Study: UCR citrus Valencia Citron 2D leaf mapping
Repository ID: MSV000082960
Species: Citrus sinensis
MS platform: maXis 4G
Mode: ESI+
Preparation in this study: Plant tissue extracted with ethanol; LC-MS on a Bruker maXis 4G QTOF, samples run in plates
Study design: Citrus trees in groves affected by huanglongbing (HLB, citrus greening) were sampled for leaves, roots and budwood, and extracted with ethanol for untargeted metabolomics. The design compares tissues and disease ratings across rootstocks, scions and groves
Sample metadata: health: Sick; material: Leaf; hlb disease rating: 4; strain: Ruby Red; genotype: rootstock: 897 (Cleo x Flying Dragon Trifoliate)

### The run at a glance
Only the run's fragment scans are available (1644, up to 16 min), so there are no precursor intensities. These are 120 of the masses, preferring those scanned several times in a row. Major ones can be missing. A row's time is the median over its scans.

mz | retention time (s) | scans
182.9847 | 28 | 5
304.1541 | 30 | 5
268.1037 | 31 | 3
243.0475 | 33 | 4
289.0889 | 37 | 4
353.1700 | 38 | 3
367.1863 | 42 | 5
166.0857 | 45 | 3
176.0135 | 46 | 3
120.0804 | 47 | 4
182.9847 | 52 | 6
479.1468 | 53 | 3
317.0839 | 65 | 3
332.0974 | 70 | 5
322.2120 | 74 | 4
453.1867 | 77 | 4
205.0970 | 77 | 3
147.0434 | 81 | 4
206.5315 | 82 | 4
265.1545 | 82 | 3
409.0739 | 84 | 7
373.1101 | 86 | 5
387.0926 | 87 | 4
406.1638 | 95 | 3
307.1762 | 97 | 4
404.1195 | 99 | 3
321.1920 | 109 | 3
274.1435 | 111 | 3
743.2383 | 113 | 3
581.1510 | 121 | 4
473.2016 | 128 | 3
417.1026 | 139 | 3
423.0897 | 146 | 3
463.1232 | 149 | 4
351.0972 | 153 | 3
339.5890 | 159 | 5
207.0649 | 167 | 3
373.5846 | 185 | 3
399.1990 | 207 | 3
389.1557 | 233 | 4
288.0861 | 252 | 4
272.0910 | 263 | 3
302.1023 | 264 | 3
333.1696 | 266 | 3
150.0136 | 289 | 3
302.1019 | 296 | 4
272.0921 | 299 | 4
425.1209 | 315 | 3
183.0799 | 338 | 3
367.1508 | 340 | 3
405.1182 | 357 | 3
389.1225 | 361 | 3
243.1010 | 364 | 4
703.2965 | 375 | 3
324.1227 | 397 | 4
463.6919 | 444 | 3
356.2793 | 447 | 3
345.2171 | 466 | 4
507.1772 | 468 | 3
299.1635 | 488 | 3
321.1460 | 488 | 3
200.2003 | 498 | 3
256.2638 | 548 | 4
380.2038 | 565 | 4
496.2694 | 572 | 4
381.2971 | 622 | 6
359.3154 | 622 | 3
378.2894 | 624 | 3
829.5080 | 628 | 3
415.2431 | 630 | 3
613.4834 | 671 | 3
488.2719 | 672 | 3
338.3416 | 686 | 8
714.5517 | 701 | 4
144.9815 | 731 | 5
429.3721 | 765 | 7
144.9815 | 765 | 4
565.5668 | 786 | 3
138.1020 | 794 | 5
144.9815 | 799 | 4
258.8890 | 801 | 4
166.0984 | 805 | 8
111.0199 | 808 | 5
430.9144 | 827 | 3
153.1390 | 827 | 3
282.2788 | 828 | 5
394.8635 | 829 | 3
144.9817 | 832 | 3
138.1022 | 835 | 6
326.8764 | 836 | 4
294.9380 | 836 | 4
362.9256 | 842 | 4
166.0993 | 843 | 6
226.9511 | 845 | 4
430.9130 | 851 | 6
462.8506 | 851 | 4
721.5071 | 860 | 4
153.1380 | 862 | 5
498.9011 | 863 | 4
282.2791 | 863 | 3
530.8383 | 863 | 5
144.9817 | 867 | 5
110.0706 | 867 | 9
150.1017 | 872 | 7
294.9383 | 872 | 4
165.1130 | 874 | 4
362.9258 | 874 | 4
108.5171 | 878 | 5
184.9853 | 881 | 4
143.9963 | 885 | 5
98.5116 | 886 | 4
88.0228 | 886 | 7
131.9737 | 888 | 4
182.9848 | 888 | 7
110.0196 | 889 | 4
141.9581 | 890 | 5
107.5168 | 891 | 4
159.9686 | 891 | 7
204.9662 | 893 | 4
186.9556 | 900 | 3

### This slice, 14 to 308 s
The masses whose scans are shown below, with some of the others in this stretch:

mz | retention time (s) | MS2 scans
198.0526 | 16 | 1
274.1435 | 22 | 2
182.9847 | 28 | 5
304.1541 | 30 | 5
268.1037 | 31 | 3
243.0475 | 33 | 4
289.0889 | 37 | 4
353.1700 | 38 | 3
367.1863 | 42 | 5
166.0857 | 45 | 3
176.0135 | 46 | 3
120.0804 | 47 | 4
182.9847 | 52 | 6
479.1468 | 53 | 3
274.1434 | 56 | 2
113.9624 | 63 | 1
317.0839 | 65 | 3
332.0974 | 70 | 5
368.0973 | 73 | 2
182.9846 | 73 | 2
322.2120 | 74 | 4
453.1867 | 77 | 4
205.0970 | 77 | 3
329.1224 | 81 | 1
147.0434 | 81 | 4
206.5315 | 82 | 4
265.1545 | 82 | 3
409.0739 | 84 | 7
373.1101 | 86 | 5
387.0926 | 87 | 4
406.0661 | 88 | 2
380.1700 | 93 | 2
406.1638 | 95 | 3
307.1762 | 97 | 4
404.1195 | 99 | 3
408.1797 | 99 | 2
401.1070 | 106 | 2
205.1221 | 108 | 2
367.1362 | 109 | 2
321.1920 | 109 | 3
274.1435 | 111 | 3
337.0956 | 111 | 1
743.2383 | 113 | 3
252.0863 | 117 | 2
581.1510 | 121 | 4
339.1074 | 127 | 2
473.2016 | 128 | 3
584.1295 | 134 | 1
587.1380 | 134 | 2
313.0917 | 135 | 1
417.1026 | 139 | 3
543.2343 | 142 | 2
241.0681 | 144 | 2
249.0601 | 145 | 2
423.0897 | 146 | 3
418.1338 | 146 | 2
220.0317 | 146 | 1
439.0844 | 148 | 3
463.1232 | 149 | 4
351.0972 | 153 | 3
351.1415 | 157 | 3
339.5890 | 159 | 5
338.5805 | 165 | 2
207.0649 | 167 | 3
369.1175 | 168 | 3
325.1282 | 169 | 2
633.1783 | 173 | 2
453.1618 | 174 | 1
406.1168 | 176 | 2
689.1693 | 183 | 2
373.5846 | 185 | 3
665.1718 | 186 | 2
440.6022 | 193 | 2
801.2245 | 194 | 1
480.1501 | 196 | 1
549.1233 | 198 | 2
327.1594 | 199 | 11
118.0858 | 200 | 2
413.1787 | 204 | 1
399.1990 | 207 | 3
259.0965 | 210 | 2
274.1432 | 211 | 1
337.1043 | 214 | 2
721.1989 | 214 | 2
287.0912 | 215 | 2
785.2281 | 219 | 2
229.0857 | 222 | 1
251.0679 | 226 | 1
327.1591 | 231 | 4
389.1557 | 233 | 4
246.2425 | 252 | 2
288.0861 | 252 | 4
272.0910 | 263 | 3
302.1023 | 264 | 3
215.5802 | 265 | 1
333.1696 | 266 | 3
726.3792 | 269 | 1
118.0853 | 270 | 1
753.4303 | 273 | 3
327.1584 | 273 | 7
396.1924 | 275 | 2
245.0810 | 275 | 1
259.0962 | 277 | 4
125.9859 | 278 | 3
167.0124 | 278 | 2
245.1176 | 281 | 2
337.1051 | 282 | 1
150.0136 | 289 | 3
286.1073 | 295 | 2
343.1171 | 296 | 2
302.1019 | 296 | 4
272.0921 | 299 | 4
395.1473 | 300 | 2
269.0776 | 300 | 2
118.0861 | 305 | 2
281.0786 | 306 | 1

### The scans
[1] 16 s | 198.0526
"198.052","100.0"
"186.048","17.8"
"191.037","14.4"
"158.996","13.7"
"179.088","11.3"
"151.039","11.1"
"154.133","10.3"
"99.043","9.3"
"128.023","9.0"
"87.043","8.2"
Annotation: Tentative composition C7H13KNO3+. Another ion of the same compound would help confirm this.

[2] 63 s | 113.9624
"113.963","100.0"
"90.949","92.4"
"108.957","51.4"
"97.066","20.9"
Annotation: Likely inorganic or metal-containing ion. Estimated probability 0.80.

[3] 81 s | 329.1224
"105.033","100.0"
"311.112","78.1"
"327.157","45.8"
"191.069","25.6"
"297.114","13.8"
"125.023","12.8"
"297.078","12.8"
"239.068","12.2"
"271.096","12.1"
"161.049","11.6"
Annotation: Tentative composition C15H21O8+. This scan alone may not settle the call. Estimated probability 0.80.
Peak formulas, by exact mass:
- m/z 105.033 C7H5O+
- m/z 125.023 C6H5O3+
- m/z 191.069 C11H11O3+
- m/z 311.112 C15H19O7+

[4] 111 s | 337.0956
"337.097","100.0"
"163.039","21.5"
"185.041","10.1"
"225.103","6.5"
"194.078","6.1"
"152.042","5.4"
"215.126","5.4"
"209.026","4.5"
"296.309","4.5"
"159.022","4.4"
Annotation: No formula scored well. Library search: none.

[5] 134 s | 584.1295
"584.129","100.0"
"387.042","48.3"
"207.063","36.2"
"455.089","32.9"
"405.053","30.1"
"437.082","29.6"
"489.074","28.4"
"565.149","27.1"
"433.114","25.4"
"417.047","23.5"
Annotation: Losses from the precursor: C5H7NO3 to 455.089. No formula scored well. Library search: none.

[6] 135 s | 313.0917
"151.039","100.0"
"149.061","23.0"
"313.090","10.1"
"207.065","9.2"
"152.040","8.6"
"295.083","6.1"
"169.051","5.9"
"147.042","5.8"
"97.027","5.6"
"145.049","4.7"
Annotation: Tentative composition C14H17O8+. Estimated probability 0.69.
Peak formulas, by exact mass:
- m/z 145.049 C6H9O4+
- m/z 149.061 C9H9O2+
- m/z 151.039 C8H7O3+
- m/z 207.065 C11H11O4+
- m/z 295.083 C14H15O7+
- m/z 313.090 C14H17O8+ (precursor)

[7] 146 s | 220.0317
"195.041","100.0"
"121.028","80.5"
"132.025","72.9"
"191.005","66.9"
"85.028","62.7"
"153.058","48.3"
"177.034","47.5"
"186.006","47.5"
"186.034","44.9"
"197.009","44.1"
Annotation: No formula scored well. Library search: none.

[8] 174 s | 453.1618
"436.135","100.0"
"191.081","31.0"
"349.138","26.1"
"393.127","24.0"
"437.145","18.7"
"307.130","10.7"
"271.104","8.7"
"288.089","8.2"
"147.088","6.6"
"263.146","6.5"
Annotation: Losses from the precursor: NH3 to 436.135. Candidate ion formulas, none certain: C19H25N4O9+ 0.75. Top candidate: [M+H]+ of C19H24N4O9. Under C19H25N4O9+: assigned ions: 436.135 C19H22N3O9+, 393.127 C18H21N2O8+, 307.130 C15H19N2O5+, 191.081 C10H11N2O2+, 147.088 C4H11N4O2+. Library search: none.

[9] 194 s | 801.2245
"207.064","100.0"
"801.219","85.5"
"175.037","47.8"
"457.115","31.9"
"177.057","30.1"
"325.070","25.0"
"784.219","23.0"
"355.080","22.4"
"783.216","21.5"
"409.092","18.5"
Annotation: C38H41O19+; most likely C38H40O19 as [M+H]+. No structure assigned. Estimated probability 0.95. Likely class: Flavonoids.
Candidates for C38H40O19 [M+H]+, with the chance of each:
- COc1cc(C=CC(=O)OC2C(c3c(O)c(C4OC(CO)C(O)C(O)C4O)c(O)c4c(=O)cc(-c5ccc(O)cc5)oc34)OC(CO)C(O)C2O)cc(OC)c1O (14%)
- COc1cc(C=CC(=O)OC2C(c3c(O)c(C4OC(CO)C(O)C(O)C4O)c4oc(-c5ccc(O)cc5)cc(=O)c4c3O)OC(CO)C(O)C2O)cc(OC)c1O (9%)
- something else (77%)
Peak formulas, by exact mass:
- m/z 207.064 C11H11O4+
- m/z 325.070 C18H13O6+
- m/z 355.080 C19H15O7+
- m/z 409.092 C22H17O8+
- m/z 783.216 C38H39O18+
- m/z 801.219 C38H41O19+ (precursor)

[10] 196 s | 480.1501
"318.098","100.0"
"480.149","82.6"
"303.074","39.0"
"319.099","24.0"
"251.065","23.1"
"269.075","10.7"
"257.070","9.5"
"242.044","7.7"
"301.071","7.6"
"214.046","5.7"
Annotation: C22H26NO11+; most likely C22H25NO11 as [M+H]+. No structure assigned. Estimated probability 0.82. Likely class: Quinolines and derivatives.
Peak formulas, by exact mass:
- m/z 242.044 C13H8NO4+
- m/z 301.071 C16H13O6+
- m/z 318.098 C16H16NO6+
- m/z 480.149 C22H26NO11+ (precursor)

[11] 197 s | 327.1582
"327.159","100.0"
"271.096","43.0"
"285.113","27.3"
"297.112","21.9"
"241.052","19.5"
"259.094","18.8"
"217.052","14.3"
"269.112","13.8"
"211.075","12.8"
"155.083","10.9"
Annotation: C20H23O4+; most likely C20H22O4 as [M+H]+. No structure assigned.

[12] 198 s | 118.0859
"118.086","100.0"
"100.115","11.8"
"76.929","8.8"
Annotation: Tentative composition C5H12NO2+. This scan alone may not settle the call.

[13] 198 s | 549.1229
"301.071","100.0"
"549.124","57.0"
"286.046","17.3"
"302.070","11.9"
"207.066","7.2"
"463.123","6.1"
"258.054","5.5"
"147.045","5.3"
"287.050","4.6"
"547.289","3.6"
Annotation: Tentative composition C25H25O14+. Estimated probability 0.89.
Candidates for C25H24O14 [M+H]+, with the chance of each:
- COc1c(OC2OC(COC(=O)CC(=O)O)C(O)C(O)C2O)cc2oc(-c3ccc(O)cc3)cc(=O)c2c1O (10%)
- COc1c(OC2OC(COC(=O)CC(=O)O)C(O)C(O)C2O)cc2occ(-c3ccc(O)cc3)c(=O)c2c1O (10%)
- something else (80%)
Peak formulas, by exact mass:
- m/z 147.045 C9H7O2+
- m/z 207.066 C11H11O4+
- m/z 301.071 C16H13O6+
- m/z 463.123 C22H23O11+
- m/z 549.124 C25H25O14+ (precursor)

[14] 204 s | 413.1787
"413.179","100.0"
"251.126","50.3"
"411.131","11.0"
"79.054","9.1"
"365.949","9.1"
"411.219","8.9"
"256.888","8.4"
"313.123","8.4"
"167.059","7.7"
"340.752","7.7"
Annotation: Tentative composition C20H29O9+. This scan alone may not settle the call.

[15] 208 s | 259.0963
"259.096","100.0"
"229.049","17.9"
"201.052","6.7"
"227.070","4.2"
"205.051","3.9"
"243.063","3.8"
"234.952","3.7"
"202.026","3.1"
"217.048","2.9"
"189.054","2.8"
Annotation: C15H15O4+; most likely C15H14O4 as [M+H]+. No structure assigned. Estimated probability 0.83.
Candidates for C15H14O4 [M+H]+, with the chance of each:
- Xanthoxyletin, COc1c2c(cc3oc(=O)ccc13)OC(C)(C)C=C2 (24%)
- 5-Methoxyseselin, COc1cc2c(c3oc(=O)ccc13)C=CC(C)(C)O2 (7%)
- something else (69%)
Peak formulas, by exact mass:
- m/z 189.054 C11H9O3+
- m/z 205.051 C11H9O4+
- m/z 217.048 C12H9O4+
- m/z 227.070 C14H11O3+
- m/z 229.049 C13H9O4+
- m/z 243.063 C14H11O4+
- m/z 259.096 C15H15O4+ (precursor)

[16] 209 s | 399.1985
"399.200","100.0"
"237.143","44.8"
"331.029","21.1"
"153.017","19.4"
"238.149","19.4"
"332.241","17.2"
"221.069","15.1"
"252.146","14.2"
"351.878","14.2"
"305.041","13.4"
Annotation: Composition C18H32NaO8+; not identified further. This scan alone may not settle the call. Some main peaks are unassigned, so the spectrum may be mixed.

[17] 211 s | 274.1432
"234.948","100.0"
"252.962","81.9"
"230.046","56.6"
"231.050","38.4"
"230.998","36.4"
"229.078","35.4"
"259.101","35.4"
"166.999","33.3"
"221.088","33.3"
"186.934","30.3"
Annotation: Tentative composition C16H20NO3+. This scan alone may not settle the call.

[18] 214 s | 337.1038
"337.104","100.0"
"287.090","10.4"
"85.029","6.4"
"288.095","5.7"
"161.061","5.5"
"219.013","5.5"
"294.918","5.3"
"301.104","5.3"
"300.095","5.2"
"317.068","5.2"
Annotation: Tentative composition C20H17O5+. This scan alone may not settle the call.

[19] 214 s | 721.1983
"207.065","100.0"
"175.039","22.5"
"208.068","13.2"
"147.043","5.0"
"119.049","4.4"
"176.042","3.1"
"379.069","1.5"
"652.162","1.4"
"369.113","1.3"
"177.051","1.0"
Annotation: Tentative composition C33H37O18+. Estimated probability 0.67.
Peak formulas, by exact mass:
- m/z 119.049 C8H7O+
- m/z 147.043 C9H7O2+
- m/z 175.039 C10H7O3+
- m/z 207.065 C11H11O4+

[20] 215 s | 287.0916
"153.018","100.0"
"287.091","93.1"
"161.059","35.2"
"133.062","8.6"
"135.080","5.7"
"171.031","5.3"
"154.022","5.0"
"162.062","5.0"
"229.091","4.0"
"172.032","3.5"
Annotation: Likely isosakuranetin, COc1ccc(C2CC(=O)c3c(O)cc(O)cc3O2)cc1 (C16H14O5, [M+H]+). Estimated probability 0.87. Likely class: Flavonoids.
Candidates for C16H14O5 [M+H]+, with the chance of each:
- isosakuranetin, COc1ccc(C2CC(=O)c3c(O)cc(O)cc3O2)cc1 (87%)
- something else (13%)
Peak formulas, by exact mass:
- m/z 135.080 C9H11O+
- m/z 153.018 C7H5O4+
- m/z 161.059 C10H9O2+
- m/z 287.091 C16H15O5+ (precursor)

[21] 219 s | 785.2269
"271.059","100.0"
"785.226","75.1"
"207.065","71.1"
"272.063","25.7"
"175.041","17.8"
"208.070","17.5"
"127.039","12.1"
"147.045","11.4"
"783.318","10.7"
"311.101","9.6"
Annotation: Tentative composition C38H41O18+. Estimated probability 0.60.
Candidates for C38H40O18 [M+H]+, with the chance of each:
- CC(=O)OCC1OC(Oc2cc(=O)cc3oc(-c4ccc(O)cc4)c(OC4OC(COC(O)C=Cc5ccc(O)cc5)C(O)C(O)C4O)cc2-3)C(O)C(O)C1O (14%)
- COc1cc(C=CC(=O)OCC2OC(Oc3cc4oc(-c5ccc(O)cc5)cc(=O)c4cc3C3OC(CO)C(O)C(O)C3O)C(O)C(O)C2O)cc(OC)c1O (3%)
- something else (83%)
Peak formulas, by exact mass:
- m/z 127.039 C6H7O3+
- m/z 207.065 C11H11O4+
- m/z 271.059 C15H11O5+
- m/z 785.226 C38H41O18+ (precursor)

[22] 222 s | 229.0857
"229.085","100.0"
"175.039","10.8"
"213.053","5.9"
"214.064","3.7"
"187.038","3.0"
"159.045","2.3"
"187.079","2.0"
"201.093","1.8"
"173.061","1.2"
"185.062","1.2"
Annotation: C14H13O3+; most likely C14H12O3 as [M+H]+. No structure assigned. This scan alone may not settle the call. Estimated probability 0.80.
Candidates for C14H12O3 [M+H]+, with the chance of each:
- Seselin, CC1(C)C=Cc2c(ccc3ccc(=O)oc23)O1 (8%)
- angenomalin, C=C(C)C1Cc2c(ccc3ccc(=O)oc23)O1 (7%)
- something else (85%)
Peak formulas, by exact mass:
- m/z 159.045 C10H7O2+
- m/z 173.061 C11H9O2+
- m/z 175.039 C10H7O3+
- m/z 187.038 C11H7O3+
- m/z 213.053 C13H9O3+
- m/z 229.085 C14H13O3+ (precursor)

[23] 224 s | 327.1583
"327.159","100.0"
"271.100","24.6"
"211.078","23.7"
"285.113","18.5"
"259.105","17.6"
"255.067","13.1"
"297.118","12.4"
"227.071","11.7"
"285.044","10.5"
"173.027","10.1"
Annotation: Tentative composition C20H23O4+.

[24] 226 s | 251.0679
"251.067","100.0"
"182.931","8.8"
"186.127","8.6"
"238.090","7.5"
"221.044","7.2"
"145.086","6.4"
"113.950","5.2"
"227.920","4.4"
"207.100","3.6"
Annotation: Composition C14H12NaO3+; not identified further. Another ion of the same compound would help confirm this.

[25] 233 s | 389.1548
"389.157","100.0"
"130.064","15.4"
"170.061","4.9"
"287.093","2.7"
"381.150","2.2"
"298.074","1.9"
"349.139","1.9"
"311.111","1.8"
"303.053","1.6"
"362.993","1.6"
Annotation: Candidate ion formulas, none certain: C16H25N2O9+ 0.10. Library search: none.

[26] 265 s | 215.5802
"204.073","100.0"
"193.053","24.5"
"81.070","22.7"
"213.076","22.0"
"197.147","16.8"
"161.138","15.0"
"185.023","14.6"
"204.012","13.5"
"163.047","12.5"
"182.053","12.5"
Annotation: No formula scored well. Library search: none.

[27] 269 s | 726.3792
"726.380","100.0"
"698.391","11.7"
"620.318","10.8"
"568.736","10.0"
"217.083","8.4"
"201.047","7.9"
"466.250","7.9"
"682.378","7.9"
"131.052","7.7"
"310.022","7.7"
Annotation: C34H53N7NaO9+; most likely C34H53N7O9 as [M+Na]+. No structure assigned. Another ion of the same compound would help confirm this. Estimated probability 0.79.

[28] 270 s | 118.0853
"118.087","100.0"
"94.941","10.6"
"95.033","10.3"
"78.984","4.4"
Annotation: Tentative composition C5H12NO2+. This scan alone may not settle the call.

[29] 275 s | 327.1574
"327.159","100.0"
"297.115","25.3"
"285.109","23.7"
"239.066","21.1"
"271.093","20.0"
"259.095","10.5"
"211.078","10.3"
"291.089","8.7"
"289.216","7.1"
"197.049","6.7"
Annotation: Tentative composition C20H23O4+. This scan alone may not settle the call.

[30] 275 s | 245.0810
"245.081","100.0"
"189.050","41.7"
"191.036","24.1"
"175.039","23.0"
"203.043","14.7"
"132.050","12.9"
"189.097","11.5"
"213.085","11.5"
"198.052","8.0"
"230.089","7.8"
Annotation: Tentative composition C14H13O4+.

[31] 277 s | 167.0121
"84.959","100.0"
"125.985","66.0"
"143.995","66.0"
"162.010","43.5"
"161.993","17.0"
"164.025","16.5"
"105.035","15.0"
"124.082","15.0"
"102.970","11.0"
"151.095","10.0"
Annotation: Likely calcium adduct ion: CaC5H7N2O2+. This scan alone may not settle the call. Estimated probability 0.83.

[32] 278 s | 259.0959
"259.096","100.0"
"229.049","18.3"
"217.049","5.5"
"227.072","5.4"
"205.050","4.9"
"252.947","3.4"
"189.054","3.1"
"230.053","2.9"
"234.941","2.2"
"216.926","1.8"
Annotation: C15H15O4+; most likely C15H14O4 as [M+H]+. No structure assigned. Estimated probability 0.81.
Candidates for C15H14O4 [M+H]+, with the chance of each:
- Xanthoxyletin, COc1c2c(cc3oc(=O)ccc13)OC(C)(C)C=C2 (5%)
- 5-Methoxyseselin, COc1cc2c(c3oc(=O)ccc13)C=CC(C)(C)O2 (4%)
- Alloxanthoxyletin, COc1cc2oc(=O)ccc2c2c1C=CC(C)(C)O2 (4%)
- something else (87%)
Peak formulas, by exact mass:
- m/z 189.054 C11H9O3+
- m/z 205.050 C11H9O4+
- m/z 217.049 C12H9O4+
- m/z 227.072 C14H11O3+
- m/z 229.049 C13H9O4+
- m/z 259.096 C15H15O4+ (precursor)

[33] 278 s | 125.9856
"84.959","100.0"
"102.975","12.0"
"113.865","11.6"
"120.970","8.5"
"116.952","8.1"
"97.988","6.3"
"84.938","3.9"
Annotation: Likely inorganic or metal-containing ion. Estimated probability 0.80.

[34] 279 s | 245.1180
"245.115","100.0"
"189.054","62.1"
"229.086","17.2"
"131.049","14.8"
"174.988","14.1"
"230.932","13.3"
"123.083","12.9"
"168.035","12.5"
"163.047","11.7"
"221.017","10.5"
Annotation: Tentatively Osthole, COc1ccc2ccc(=O)oc2c1CC=C(C)C or a related isomer (C15H16O3, [M+H]+).

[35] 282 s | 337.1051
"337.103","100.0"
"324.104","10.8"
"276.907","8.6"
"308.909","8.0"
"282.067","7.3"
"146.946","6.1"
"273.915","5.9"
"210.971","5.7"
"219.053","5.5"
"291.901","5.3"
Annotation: Tentative composition C18H18NaO5+. Another ion of the same compound would help confirm this.

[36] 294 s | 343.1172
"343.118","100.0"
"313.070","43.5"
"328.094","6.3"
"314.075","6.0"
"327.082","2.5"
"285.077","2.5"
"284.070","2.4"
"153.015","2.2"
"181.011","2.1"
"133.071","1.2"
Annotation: C19H19O6+; most likely C19H18O6 as [M+H]+. No structure assigned. This scan alone may not settle the call. Estimated probability 0.76.
Peak formulas, by exact mass:
- m/z 285.077 C16H13O5+
- m/z 313.070 C17H13O6+
- m/z 343.118 C19H19O6+ (precursor)

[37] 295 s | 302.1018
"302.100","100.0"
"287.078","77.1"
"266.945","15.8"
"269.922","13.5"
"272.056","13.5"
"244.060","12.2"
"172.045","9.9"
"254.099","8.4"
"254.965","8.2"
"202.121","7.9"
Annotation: Tentative composition C16H16NO5+. Estimated probability 0.69.
Peak formulas, by exact mass:
- m/z 202.121 C13H16NO+
- m/z 244.060 C13H10NO4+
- m/z 272.056 C14H10NO5+
- m/z 302.100 C16H16NO5+ (precursor)

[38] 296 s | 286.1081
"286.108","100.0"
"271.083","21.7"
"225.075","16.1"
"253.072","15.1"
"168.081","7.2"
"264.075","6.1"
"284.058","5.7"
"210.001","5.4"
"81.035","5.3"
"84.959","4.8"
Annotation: Tentatively Arborinine, COc1cc2c(c(O)c1OC)c(=O)c1ccccc1n2C or a related isomer (C16H15NO4, [M+H]+).

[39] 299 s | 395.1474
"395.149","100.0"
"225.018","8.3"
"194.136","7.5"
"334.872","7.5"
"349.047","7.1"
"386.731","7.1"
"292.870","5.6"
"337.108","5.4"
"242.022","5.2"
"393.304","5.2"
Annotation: Tentative composition C21H24NaO6+. This scan alone may not settle the call.

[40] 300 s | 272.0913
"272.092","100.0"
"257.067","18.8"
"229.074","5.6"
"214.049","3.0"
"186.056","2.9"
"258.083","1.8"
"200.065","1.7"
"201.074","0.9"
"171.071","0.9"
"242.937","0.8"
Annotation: C15H14NO4+; most likely C15H13NO4 as [M+H]+. No structure assigned. Estimated probability 0.87.
Candidates for C15H13NO4 [M+H]+, with the chance of each:
- 6,8-dimethoxy-3-methyl-9H-carbazole-1,4-dione, COc1cc(OC)c2[nH]c3c(c2c1)C(=O)C(C)=CC3=O (14%)
- 8-hydroxy-3,7-dimethoxy-4-methylindeno[1,2-b]pyridin-5-one, COc1cc2c(cc1O)-c1ncc(OC)c(C)c1C2=O (8%)
- 5,7-dimethoxy-3-methyl-9H-carbazole-1,4-dione, COc1cc(OC)c2c3c([nH]c2c1)C(=O)C=C(C)C3=O (6%)
- COC1=C(OC)C2=C3NC=CC(C)=C3C(=O)C2=CC1=O (5%)
- something else (67%)
Peak formulas, by exact mass:
- m/z 186.056 C11H8NO2+
- m/z 214.049 C12H8NO3+
- m/z 272.092 C15H14NO4+ (precursor)

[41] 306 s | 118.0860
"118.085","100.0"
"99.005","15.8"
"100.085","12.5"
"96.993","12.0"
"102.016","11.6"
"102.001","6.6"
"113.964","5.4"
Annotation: Tentative composition C5H12NO2+.

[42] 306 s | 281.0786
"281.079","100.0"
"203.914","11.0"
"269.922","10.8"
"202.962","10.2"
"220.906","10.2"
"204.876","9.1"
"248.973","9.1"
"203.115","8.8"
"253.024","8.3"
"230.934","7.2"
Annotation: Composition C15H14NaO4+; not identified further. Another ion of the same compound would help confirm this.

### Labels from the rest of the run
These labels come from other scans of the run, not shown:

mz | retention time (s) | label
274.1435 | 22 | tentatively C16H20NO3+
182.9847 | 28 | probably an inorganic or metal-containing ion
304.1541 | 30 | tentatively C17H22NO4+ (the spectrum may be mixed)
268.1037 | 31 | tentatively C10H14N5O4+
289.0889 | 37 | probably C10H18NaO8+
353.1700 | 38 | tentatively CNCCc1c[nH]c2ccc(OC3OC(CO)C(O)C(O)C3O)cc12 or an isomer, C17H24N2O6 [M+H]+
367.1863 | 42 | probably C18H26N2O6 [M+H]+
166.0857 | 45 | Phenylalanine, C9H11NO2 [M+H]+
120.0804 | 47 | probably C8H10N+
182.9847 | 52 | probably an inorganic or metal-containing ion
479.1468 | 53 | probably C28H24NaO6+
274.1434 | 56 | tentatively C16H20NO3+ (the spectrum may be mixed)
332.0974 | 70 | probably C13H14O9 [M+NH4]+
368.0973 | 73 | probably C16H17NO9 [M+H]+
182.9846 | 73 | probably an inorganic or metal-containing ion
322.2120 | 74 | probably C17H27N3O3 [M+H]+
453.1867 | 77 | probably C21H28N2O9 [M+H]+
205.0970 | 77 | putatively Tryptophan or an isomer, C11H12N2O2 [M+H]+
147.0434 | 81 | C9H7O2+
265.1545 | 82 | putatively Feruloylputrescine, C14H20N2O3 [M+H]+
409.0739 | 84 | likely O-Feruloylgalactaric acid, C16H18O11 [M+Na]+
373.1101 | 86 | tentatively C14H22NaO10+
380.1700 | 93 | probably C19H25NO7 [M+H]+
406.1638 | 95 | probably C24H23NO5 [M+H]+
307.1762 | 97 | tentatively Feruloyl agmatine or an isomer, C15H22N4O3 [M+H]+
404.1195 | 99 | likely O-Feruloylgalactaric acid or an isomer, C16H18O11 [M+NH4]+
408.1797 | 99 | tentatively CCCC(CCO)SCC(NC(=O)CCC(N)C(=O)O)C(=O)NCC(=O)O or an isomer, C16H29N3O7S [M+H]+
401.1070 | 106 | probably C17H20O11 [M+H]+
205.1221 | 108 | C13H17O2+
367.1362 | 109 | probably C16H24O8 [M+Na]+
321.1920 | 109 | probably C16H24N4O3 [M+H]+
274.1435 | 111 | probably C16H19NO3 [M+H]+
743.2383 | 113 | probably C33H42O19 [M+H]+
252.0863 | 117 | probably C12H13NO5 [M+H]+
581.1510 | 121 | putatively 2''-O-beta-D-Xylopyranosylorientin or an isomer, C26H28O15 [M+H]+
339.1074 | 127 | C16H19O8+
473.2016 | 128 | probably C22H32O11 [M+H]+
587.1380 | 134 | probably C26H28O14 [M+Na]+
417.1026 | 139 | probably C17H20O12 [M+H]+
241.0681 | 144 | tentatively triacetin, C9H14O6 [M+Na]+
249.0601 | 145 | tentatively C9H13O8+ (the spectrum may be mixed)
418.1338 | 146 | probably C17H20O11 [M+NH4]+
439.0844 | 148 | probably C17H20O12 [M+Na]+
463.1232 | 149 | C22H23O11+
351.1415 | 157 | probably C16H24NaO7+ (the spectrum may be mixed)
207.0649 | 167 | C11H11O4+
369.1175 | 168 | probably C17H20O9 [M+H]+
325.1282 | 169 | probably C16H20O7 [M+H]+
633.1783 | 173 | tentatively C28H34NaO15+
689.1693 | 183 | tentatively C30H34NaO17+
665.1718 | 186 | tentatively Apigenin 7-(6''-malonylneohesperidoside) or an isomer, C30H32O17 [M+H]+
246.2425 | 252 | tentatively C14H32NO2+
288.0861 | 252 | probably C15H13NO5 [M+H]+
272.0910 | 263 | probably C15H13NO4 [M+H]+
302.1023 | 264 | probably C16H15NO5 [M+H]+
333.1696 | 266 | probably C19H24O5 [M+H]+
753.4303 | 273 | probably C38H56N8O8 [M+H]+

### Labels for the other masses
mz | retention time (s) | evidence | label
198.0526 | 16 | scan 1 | tentatively C7H13KNO3+
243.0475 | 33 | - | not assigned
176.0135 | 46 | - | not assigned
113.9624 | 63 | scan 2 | probably an inorganic or metal-containing ion
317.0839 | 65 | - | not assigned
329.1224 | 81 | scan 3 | tentatively C15H21O8+
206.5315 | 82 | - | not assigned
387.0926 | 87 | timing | probably [M+H]+ of the molecule that gives 409.0739 (likely O-Feruloylgalactaric acid)
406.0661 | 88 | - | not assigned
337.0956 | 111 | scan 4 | not assigned
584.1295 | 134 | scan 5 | not assigned
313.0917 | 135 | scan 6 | tentatively C14H17O8+
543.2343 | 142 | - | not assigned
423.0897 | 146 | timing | probably [M+Na]+ of the molecule that gives 418.1338 (C17H20O11)
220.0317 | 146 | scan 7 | not assigned
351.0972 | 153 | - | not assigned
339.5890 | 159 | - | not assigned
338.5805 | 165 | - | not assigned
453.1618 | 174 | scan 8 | not assigned
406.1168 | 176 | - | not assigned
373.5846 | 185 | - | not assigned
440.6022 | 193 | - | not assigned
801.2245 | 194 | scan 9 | probably C38H40O19 [M+H]+
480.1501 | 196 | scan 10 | probably C22H25NO11 [M+H]+
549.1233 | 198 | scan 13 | tentatively C25H25O14+
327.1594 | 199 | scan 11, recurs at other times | probably C20H22O4 [M+H]+ (perhaps background, or a peak's tail)
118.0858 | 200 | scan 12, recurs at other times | tentatively C5H12NO2+ (perhaps background, or a peak's tail)
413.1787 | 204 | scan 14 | tentatively C20H29O9+
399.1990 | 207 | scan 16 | probably C18H32NaO8+ (the spectrum may be mixed)
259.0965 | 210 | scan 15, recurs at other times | probably C15H14O4 [M+H]+ (perhaps background, or a peak's tail)
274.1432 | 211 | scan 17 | tentatively C16H20NO3+
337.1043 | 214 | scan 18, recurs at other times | tentatively C20H17O5+ (perhaps background, or a peak's tail)
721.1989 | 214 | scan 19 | tentatively C33H37O18+
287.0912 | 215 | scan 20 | likely isosakuranetin, C16H14O5 [M+H]+
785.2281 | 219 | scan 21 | tentatively C38H41O18+
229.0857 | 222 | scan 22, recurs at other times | probably C14H12O3 [M+H]+ (perhaps background, or a peak's tail)
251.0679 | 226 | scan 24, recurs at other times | probably C14H12NaO3+ (perhaps background, or a peak's tail)
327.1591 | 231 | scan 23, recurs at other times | tentatively C20H23O4+ (perhaps background, or a peak's tail)
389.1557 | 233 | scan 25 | not assigned
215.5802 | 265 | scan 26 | not assigned
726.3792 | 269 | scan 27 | probably C34H53N7O9 [M+Na]+
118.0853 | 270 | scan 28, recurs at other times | tentatively C5H12NO2+ (perhaps background, or a peak's tail)
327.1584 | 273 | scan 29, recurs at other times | tentatively C20H23O4+ (perhaps background, or a peak's tail)
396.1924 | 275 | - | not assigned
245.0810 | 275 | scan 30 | tentatively C14H13O4+
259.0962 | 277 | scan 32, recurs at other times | probably C15H14O4 [M+H]+ (perhaps background, or a peak's tail)
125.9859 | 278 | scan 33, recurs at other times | probably an inorganic or metal-containing ion (perhaps background, or a peak's tail)
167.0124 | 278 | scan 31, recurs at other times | probably a calcium adduct ion (perhaps background, or a peak's tail)
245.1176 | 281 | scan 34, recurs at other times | tentatively Osthole or an isomer, C15H16O3 [M+H]+ (perhaps background, or a peak's tail)
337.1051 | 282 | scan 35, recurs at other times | tentatively C18H18NaO5+ (perhaps background, or a peak's tail)
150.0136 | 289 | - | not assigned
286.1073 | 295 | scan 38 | tentatively Arborinine or an isomer, C16H15NO4 [M+H]+
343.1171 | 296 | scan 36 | probably C19H18O6 [M+H]+
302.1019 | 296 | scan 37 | tentatively C16H16NO5+
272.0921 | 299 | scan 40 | probably C15H13NO4 [M+H]+
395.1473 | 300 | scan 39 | tentatively C21H24NaO6+
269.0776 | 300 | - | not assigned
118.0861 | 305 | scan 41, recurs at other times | tentatively C5H12NO2+ (perhaps background, or a peak's tail)
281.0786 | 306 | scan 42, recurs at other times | probably C15H14NaO4+ (perhaps background, or a peak's tail)

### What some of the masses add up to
- At 84 s, 2 masses probably come from one molecule, likely O-Feruloylgalactaric acid (C16H18O11): 409.0739 [M+Na]+ and 387.0926 [M+H]+.
- At 146 s, 2 masses probably come from one molecule, C17H20O11: 418.1338 [M+NH4]+ and 423.0897 [M+Na]+.